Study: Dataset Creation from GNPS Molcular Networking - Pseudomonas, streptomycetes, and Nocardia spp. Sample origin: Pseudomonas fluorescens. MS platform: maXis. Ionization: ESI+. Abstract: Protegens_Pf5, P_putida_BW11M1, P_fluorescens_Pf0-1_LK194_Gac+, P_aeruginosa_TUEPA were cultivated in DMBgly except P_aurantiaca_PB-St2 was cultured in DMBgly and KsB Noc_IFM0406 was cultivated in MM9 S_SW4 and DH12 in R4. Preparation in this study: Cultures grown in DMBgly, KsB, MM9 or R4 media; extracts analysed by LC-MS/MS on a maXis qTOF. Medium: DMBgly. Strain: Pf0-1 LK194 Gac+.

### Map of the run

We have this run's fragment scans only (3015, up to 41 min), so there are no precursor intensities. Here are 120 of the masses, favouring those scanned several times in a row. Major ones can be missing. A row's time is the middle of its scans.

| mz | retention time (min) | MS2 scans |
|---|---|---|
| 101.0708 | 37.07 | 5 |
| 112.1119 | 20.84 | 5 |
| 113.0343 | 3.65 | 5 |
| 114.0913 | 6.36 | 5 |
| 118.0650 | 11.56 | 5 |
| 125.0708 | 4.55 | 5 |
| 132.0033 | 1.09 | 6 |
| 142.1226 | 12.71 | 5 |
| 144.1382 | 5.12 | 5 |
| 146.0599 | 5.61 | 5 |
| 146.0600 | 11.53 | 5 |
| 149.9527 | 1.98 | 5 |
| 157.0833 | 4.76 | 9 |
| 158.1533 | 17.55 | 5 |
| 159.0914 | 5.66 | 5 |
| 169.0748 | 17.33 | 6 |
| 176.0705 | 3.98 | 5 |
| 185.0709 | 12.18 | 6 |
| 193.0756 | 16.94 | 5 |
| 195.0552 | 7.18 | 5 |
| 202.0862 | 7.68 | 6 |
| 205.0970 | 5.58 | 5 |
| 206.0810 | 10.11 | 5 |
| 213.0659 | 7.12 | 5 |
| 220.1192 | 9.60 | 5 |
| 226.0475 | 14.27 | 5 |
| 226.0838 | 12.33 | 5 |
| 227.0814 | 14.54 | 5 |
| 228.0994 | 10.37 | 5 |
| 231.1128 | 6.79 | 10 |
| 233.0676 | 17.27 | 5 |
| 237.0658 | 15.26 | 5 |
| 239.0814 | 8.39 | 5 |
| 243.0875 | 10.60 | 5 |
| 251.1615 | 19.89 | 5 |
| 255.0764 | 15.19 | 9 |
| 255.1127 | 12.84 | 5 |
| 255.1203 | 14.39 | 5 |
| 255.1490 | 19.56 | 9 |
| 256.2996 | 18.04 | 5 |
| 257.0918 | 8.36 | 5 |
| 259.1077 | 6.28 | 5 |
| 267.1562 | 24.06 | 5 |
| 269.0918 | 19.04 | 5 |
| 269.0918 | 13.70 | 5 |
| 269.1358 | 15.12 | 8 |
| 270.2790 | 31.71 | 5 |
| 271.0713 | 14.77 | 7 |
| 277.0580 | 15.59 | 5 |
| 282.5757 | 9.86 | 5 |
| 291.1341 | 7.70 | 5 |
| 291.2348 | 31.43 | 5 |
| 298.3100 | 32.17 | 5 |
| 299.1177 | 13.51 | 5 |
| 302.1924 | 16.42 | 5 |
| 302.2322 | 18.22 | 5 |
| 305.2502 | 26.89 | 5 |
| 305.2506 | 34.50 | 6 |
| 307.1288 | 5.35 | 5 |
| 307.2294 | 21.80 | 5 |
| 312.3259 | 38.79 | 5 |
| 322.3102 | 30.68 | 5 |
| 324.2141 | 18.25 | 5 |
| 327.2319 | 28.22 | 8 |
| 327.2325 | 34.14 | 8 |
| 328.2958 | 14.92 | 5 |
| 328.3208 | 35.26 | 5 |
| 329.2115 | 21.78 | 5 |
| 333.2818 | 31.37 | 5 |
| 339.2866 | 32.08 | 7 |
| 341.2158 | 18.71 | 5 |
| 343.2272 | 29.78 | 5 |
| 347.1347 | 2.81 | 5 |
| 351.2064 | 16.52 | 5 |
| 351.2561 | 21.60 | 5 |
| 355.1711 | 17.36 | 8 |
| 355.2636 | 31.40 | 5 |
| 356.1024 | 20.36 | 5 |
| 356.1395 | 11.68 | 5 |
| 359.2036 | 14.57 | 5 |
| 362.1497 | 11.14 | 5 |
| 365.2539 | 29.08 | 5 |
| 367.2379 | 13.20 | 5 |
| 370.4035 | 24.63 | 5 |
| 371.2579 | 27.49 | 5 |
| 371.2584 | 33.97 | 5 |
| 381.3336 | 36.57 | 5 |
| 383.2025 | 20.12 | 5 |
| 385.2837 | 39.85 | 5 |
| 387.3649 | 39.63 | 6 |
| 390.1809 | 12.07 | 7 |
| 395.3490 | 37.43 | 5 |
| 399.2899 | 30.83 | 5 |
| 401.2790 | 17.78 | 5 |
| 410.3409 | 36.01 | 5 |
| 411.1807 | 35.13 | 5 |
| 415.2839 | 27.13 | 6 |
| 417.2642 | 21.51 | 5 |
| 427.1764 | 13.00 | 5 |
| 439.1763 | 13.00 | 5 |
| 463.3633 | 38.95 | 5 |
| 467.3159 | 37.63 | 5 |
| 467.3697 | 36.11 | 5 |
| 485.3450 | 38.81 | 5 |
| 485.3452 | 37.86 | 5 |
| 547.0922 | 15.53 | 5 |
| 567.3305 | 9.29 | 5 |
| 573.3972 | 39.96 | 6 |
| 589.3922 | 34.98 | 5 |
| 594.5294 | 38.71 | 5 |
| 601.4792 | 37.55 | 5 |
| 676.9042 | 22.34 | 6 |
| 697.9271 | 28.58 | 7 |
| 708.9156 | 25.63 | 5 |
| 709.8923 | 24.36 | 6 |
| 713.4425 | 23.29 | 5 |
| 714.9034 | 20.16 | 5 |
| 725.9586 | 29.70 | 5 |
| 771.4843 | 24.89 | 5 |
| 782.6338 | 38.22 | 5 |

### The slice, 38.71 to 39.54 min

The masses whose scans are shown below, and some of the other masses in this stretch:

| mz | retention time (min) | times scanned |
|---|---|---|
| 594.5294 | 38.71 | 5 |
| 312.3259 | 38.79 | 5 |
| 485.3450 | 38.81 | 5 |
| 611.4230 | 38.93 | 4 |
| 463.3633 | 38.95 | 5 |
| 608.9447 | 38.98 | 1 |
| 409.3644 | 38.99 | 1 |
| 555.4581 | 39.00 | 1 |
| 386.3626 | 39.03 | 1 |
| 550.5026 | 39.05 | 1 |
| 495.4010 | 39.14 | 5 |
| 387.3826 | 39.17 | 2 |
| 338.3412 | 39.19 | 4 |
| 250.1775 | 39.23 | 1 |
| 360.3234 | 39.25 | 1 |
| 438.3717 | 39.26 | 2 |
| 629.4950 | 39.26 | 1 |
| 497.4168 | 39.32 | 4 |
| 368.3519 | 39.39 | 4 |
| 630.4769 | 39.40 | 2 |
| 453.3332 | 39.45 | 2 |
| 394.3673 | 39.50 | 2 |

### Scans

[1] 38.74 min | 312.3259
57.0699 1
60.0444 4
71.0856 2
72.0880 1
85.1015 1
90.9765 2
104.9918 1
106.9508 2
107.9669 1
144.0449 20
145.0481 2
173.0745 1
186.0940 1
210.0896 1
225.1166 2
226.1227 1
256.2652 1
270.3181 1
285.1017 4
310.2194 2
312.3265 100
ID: C20H42NO+; most likely C20H41NO as [M+H]+. No structure assigned.

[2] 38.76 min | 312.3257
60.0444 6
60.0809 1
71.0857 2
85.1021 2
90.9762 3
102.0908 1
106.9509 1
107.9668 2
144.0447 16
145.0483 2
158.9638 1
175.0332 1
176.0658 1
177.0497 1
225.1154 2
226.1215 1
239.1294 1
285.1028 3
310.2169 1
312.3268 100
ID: C20H42NO+; most likely C20H41NO as [M+H]+. No structure assigned.

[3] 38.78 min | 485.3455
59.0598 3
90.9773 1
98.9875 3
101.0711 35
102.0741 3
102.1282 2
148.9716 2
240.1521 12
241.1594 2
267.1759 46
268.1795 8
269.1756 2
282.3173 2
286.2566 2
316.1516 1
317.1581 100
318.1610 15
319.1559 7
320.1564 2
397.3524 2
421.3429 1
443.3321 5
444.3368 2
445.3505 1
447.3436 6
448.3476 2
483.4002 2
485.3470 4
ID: C26H54NaO2S2+; most likely C26H54O2S2 as [M+Na]+. No structure assigned.
Peaks: 267.1759: C14H28NaOS+; 317.1581: C14H30NaO2S2+; 485.3470: C26H54NaO2S2+ precursor
Ranked candidates for C26H54O2S2 [M+Na]+: CCCCCCCCCCCCS(=O)CCS(=O)CCCCCCCCCCCC (in silico) 16%; none of these 84%

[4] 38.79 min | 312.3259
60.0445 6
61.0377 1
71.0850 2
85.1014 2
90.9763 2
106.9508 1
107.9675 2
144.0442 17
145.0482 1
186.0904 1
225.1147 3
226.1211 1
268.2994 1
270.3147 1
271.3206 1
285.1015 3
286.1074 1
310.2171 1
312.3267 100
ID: C20H42NO+; most likely C20H41NO as [M+H]+. No structure assigned.

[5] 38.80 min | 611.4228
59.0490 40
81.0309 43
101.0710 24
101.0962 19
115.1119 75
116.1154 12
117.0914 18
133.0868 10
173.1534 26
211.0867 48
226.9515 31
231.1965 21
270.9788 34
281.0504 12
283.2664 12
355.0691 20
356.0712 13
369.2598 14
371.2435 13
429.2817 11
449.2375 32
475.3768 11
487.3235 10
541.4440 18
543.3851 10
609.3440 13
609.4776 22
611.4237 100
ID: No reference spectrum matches. No formula scored well. Fragments with one fitting formula: 133.0868 C6H13O3+, 117.0914 C6H13O2+, 115.1119 C7H15O+, 101.0962 C6H13O+, 101.0710 C4H9N2O+, 59.0490 C3H7O+.

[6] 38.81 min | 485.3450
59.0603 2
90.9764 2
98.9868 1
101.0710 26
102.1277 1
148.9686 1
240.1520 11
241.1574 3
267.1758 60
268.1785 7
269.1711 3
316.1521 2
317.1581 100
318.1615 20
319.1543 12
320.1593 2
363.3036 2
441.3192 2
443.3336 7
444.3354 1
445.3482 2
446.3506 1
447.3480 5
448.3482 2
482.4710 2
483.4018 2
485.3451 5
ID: C26H54NaO2S2+; most likely C26H54O2S2 as [M+Na]+. No structure assigned.
Peaks: 267.1758: C14H28NaOS+; 317.1581: C14H30NaO2S2+; 485.3451: C26H54NaO2S2+ precursor
Ranked candidates for C26H54O2S2 [M+Na]+: CCCCCCCCCCCCS(=O)CCS(=O)CCCCCCCCCCCC (in silico) 16%; none of these 84%

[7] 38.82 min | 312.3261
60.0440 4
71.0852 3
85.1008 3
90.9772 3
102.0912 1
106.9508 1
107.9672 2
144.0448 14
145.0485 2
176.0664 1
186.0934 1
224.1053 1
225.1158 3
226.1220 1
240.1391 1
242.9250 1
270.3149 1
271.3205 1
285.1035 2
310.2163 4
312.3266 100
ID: C20H42NO+; most likely C20H41NO as [M+H]+. No structure assigned.

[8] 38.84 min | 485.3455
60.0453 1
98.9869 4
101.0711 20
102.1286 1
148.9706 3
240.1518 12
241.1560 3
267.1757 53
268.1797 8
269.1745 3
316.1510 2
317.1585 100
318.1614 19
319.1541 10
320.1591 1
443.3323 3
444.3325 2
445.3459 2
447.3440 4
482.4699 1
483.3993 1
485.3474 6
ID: C26H54NaO2S2+; most likely C26H54O2S2 as [M+Na]+. No structure assigned.
Peaks: 267.1757: C14H28NaOS+; 317.1585: C14H30NaO2S2+; 485.3474: C26H54NaO2S2+ precursor
Ranked candidates for C26H54O2S2 [M+Na]+: CCCCCCCCCCCCS(=O)CCS(=O)CCCCCCCCCCCC (in silico) 16%; none of these 84%

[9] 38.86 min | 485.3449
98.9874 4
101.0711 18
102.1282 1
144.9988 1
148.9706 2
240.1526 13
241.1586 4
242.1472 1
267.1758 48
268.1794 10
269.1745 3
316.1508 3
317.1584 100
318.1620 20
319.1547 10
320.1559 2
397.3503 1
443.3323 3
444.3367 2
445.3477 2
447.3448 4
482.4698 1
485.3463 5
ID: C26H54NaO2S2+; most likely C26H54O2S2 as [M+Na]+. No structure assigned.
Peaks: 267.1758: C14H28NaOS+; 317.1584: C14H30NaO2S2+; 485.3463: C26H54NaO2S2+ precursor
Ranked candidates for C26H54O2S2 [M+Na]+: CCCCCCCCCCCCS(=O)CCS(=O)CCCCCCCCCCCC (in silico) 16%; none of these 84%

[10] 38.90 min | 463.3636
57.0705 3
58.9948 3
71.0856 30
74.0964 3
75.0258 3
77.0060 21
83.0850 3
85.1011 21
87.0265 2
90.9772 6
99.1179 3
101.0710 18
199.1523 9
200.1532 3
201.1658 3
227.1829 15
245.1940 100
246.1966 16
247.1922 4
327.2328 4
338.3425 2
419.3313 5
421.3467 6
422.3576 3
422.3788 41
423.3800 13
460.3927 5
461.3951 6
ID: C26H55O2S2+; most likely C26H54O2S2 as [M+H]+. No structure assigned. Another ion of the same compound would help confirm this.
Peaks: 71.0856: C5H11+; 77.0060: C2H5OS+; 85.1011: C6H13+; 199.1523: C12H23S+; 227.1829: C14H27S+; 245.1940: C14H29OS+

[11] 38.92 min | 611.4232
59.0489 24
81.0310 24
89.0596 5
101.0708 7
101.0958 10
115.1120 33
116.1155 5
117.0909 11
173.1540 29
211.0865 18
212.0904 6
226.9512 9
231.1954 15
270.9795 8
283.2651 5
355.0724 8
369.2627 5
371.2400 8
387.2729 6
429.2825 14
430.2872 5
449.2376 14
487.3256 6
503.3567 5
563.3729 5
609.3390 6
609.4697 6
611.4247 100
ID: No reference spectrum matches. No formula scored well. Fragments with one fitting formula: 173.1540 C10H21O2+, 115.1120 C7H15O+, 101.0708 C4H9N2O+, 89.0596 C4H9O2+, 59.0489 C3H7O+. Possible markers: 89.0596 (polyethylene glycol unit).

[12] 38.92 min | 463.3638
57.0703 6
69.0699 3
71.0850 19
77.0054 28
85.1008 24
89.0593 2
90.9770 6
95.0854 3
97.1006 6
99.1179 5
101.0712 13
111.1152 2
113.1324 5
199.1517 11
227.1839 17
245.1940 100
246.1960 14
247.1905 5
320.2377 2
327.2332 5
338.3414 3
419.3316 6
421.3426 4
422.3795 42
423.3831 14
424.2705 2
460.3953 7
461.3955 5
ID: C26H55O2S2+; most likely C26H54O2S2 as [M+H]+. No structure assigned. Another ion of the same compound would help confirm this.
Peaks: 57.0703: C4H9+; 71.0850: C5H11+; 77.0054: C2H5OS+; 85.1008: C6H13+; 97.1006: C7H13+; 99.1179: C7H15+; 113.1324: C8H17+; 199.1517: C12H23S+; 227.1839: C14H27S+; 245.1940: C14H29OS+

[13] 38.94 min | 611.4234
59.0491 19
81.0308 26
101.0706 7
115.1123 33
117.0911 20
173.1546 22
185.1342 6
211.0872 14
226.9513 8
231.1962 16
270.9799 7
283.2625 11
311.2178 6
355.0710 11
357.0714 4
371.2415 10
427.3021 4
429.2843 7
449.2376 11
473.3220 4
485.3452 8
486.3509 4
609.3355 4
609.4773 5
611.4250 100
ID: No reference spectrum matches. No formula scored well. Fragments with one fitting formula: 173.1546 C10H21O2+, 117.0911 C6H13O2+, 115.1123 C7H15O+, 101.0706 C4H9N2O+, 59.0491 C3H7O+.

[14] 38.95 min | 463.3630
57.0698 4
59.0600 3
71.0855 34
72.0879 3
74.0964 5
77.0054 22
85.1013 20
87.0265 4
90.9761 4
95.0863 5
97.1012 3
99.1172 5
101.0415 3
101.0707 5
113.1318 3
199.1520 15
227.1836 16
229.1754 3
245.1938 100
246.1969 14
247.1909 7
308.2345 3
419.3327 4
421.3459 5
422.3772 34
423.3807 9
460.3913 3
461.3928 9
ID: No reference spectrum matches. No formula scored well. Fragments with one fitting formula: 101.0707 C4H9N2O+, 85.1013 C6H13+, 71.0855 C5H11+.

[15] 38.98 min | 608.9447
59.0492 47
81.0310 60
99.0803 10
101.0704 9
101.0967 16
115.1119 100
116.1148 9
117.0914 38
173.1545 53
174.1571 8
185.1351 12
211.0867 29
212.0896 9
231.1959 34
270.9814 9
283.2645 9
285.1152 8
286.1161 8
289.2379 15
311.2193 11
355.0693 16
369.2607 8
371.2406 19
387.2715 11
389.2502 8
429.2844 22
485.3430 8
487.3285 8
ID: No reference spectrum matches. No formula scored well. Fragments with one fitting formula: 173.1545 C10H21O2+, 117.0914 C6H13O2+, 115.1119 C7H15O+, 101.0967 C6H13O+, 101.0704 C4H9N2O+, 59.0492 C3H7O+.

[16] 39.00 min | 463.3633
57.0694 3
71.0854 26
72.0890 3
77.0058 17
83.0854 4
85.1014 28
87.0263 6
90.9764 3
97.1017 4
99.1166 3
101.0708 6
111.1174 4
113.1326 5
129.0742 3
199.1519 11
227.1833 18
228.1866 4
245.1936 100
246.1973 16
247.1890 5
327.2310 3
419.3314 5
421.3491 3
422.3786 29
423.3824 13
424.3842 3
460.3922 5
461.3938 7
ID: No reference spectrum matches. No formula scored well. Fragments with one fitting formula: 101.0708 C4H9N2O+, 85.1014 C6H13+, 71.0854 C5H11+.

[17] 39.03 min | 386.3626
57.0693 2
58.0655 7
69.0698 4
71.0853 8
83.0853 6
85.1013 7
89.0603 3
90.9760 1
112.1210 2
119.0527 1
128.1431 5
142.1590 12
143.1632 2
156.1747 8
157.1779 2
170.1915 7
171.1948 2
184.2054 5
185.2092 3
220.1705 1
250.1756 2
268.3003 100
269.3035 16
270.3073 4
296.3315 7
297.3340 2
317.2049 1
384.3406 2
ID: C23H48NO3+; most likely C23H47NO3 as [M+H]+. No structure assigned.
Peaks: 58.0655: C3H8N+; 71.0853: C5H11+; 83.0853: C6H11+; 85.1013: C6H13+; 128.1431: C8H18N+; 142.1590: C9H20N+; 156.1747: C10H22N+; 170.1915: C11H24N+; 184.2054: C12H26N+; 268.3003: C18H38N+; 296.3315: C20H42N+ (C3H6O3 lost)

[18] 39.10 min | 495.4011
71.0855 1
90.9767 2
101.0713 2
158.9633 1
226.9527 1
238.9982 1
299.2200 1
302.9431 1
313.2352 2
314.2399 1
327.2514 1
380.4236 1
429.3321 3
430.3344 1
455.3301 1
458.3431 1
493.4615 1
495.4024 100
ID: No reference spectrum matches. No formula scored well. Fragments with one fitting formula: 101.0713 C4H9N2O+, 71.0855 C5H11+.

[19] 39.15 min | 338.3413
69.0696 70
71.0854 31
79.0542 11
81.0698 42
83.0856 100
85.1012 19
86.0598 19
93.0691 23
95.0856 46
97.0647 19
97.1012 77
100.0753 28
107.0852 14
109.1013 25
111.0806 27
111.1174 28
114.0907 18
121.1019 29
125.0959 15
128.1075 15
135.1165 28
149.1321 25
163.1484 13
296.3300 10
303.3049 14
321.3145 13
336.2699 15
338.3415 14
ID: C22H44NO+; most likely C22H43NO as [M+H]+. No structure assigned. Likely class: Fatty Acyls.
Peaks: 69.0696: C5H9+; 71.0854: C5H11+; 79.0542: C6H7+; 81.0698: C6H9+; 83.0856: C6H11+; 85.1012: C6H13+; 86.0598: C4H8NO+; 93.0691: C7H9+; 95.0856: C7H11+; 97.0647: C6H9O+; 97.1012: C7H13+; 100.0753: C5H10NO+; 107.0852: C8H11+; 109.1013: C8H13+; 111.0806: C7H11O+; 111.1174: C8H15+; 114.0907: C6H12NO+; 121.1019: C9H13+; 125.0959: C8H13O+; 128.1075: C7H14NO+; 135.1165: C10H15+; 149.1321: C11H17+; 163.1484: C12H19+; 303.3049: C22H39+ (H2O + NH3 lost); 321.3145: C22H41O+ (NH3 lost); 338.3415: C22H44NO+ precursor

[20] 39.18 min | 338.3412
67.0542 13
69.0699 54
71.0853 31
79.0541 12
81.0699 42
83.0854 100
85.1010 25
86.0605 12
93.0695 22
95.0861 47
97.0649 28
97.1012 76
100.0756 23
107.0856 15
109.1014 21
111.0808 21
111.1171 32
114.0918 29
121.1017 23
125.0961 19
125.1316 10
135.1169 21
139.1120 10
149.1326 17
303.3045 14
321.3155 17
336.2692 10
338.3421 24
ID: C22H44NO+; most likely C22H43NO as [M+H]+. No structure assigned. Likely class: Fatty Acyls.
Peaks: 67.0542: C5H7+; 69.0699: C5H9+; 71.0853: C5H11+; 79.0541: C6H7+; 81.0699: C6H9+; 83.0854: C6H11+; 85.1010: C6H13+; 86.0605: C4H8NO+; 93.0695: C7H9+; 95.0861: C7H11+; 97.0649: C6H9O+; 97.1012: C7H13+; 100.0756: C5H10NO+; 107.0856: C8H11+; 109.1014: C8H13+; 111.0808: C7H11O+; 111.1171: C8H15+; 114.0918: C6H12NO+; 121.1017: C9H13+; 125.0961: C8H13O+; 135.1169: C10H15+; 139.1120: C9H15O+; 149.1326: C11H17+; 303.3045: C22H39+ (H2O + NH3 lost); 321.3155: C22H41O+ (NH3 lost); 338.3421: C22H44NO+ precursor

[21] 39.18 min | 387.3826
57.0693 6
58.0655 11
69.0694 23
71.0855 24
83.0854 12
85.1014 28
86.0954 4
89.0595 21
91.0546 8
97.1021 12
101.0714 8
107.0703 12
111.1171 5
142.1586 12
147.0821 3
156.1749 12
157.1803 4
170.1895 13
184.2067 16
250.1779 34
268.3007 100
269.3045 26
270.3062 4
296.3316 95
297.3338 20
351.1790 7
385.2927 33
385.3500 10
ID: Composition C24H51O3+; not identified further. A better scan would help confirm this. Some main peaks are unassigned, so the spectrum may be mixed.

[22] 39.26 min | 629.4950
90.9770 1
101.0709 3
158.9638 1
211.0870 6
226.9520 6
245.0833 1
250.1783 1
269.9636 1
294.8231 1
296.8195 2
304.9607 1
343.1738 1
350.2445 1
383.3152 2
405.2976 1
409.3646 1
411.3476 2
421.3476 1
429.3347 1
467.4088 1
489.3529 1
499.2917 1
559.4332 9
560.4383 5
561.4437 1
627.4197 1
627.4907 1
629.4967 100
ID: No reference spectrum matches. No formula scored well. Fragments with one fitting formula: 101.0709 C4H9N2O+.

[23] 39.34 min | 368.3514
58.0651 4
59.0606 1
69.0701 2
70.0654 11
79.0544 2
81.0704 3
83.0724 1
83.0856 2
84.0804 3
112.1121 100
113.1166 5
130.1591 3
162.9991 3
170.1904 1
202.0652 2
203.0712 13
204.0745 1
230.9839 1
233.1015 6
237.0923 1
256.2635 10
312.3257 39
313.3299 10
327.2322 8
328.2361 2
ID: C23H46NO2+; most likely C23H45NO2 as [M+H]+. No structure assigned.
Peaks: 70.0654: C4H8N+; 112.1121: C7H14N+; 256.2635: C16H34NO+; 312.3257: C20H42NO+ (C3H4O lost)

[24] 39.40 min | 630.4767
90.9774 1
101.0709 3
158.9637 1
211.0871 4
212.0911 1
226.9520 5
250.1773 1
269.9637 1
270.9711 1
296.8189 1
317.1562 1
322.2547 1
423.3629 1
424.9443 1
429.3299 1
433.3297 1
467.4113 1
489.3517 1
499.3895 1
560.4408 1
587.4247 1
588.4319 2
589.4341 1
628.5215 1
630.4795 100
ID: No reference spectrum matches. No formula scored well. Losses from the precursor: C3H6 to 588.4319. Fragments with one fitting formula: 101.0709 C4H9N2O+.

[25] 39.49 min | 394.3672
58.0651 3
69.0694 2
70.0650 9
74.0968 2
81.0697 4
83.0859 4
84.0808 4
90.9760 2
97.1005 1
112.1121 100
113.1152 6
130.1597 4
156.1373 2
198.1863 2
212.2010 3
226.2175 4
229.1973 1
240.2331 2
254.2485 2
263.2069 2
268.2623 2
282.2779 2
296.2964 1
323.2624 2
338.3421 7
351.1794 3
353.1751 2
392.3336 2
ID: C25H48NO2+; most likely C25H47NO2 as [M+H]+. No structure assigned.
Peaks: 70.0650: C4H8N+; 83.0859: C6H11+; 112.1121: C7H14N+; 130.1597: C8H20N+; 226.2175: C14H28NO+; 338.3421: C22H44NO+ (C3H4O lost)

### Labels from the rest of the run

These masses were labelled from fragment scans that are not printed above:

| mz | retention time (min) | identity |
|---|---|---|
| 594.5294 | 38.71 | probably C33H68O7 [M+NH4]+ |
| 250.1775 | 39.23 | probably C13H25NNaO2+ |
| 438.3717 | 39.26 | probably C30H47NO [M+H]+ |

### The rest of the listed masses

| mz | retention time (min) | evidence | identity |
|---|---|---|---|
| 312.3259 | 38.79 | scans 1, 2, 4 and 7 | probably C20H41NO [M+H]+ |
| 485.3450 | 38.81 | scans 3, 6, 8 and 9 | probably C26H54O2S2 [M+Na]+ |
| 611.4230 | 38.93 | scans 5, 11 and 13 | unknown |
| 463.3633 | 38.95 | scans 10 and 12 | probably C26H54O2S2 [M+H]+ |
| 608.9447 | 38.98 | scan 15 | unknown |
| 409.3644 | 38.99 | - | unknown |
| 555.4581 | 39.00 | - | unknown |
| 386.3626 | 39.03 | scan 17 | probably C23H47NO3 [M+H]+ |
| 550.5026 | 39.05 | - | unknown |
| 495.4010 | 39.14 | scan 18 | unknown |
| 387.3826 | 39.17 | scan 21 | probably C24H51O3+ (the spectrum may be mixed) |
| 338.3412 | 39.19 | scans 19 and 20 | probably C22H43NO [M+H]+ |
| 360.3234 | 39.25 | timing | probably [M+Na]+ of the molecule that gives 338.3412 (C22H43NO) |
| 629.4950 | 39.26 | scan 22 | unknown |
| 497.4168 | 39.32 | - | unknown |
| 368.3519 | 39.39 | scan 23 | probably C23H45NO2 [M+H]+ |
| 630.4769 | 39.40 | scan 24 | unknown |
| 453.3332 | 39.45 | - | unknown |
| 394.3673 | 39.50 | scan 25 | probably C25H47NO2 [M+H]+ |

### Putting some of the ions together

- At 39.19 min, 2 masses probably come from one molecule, C22H43NO: 338.3412 [M+H]+ and 360.3234 [M+Na]+.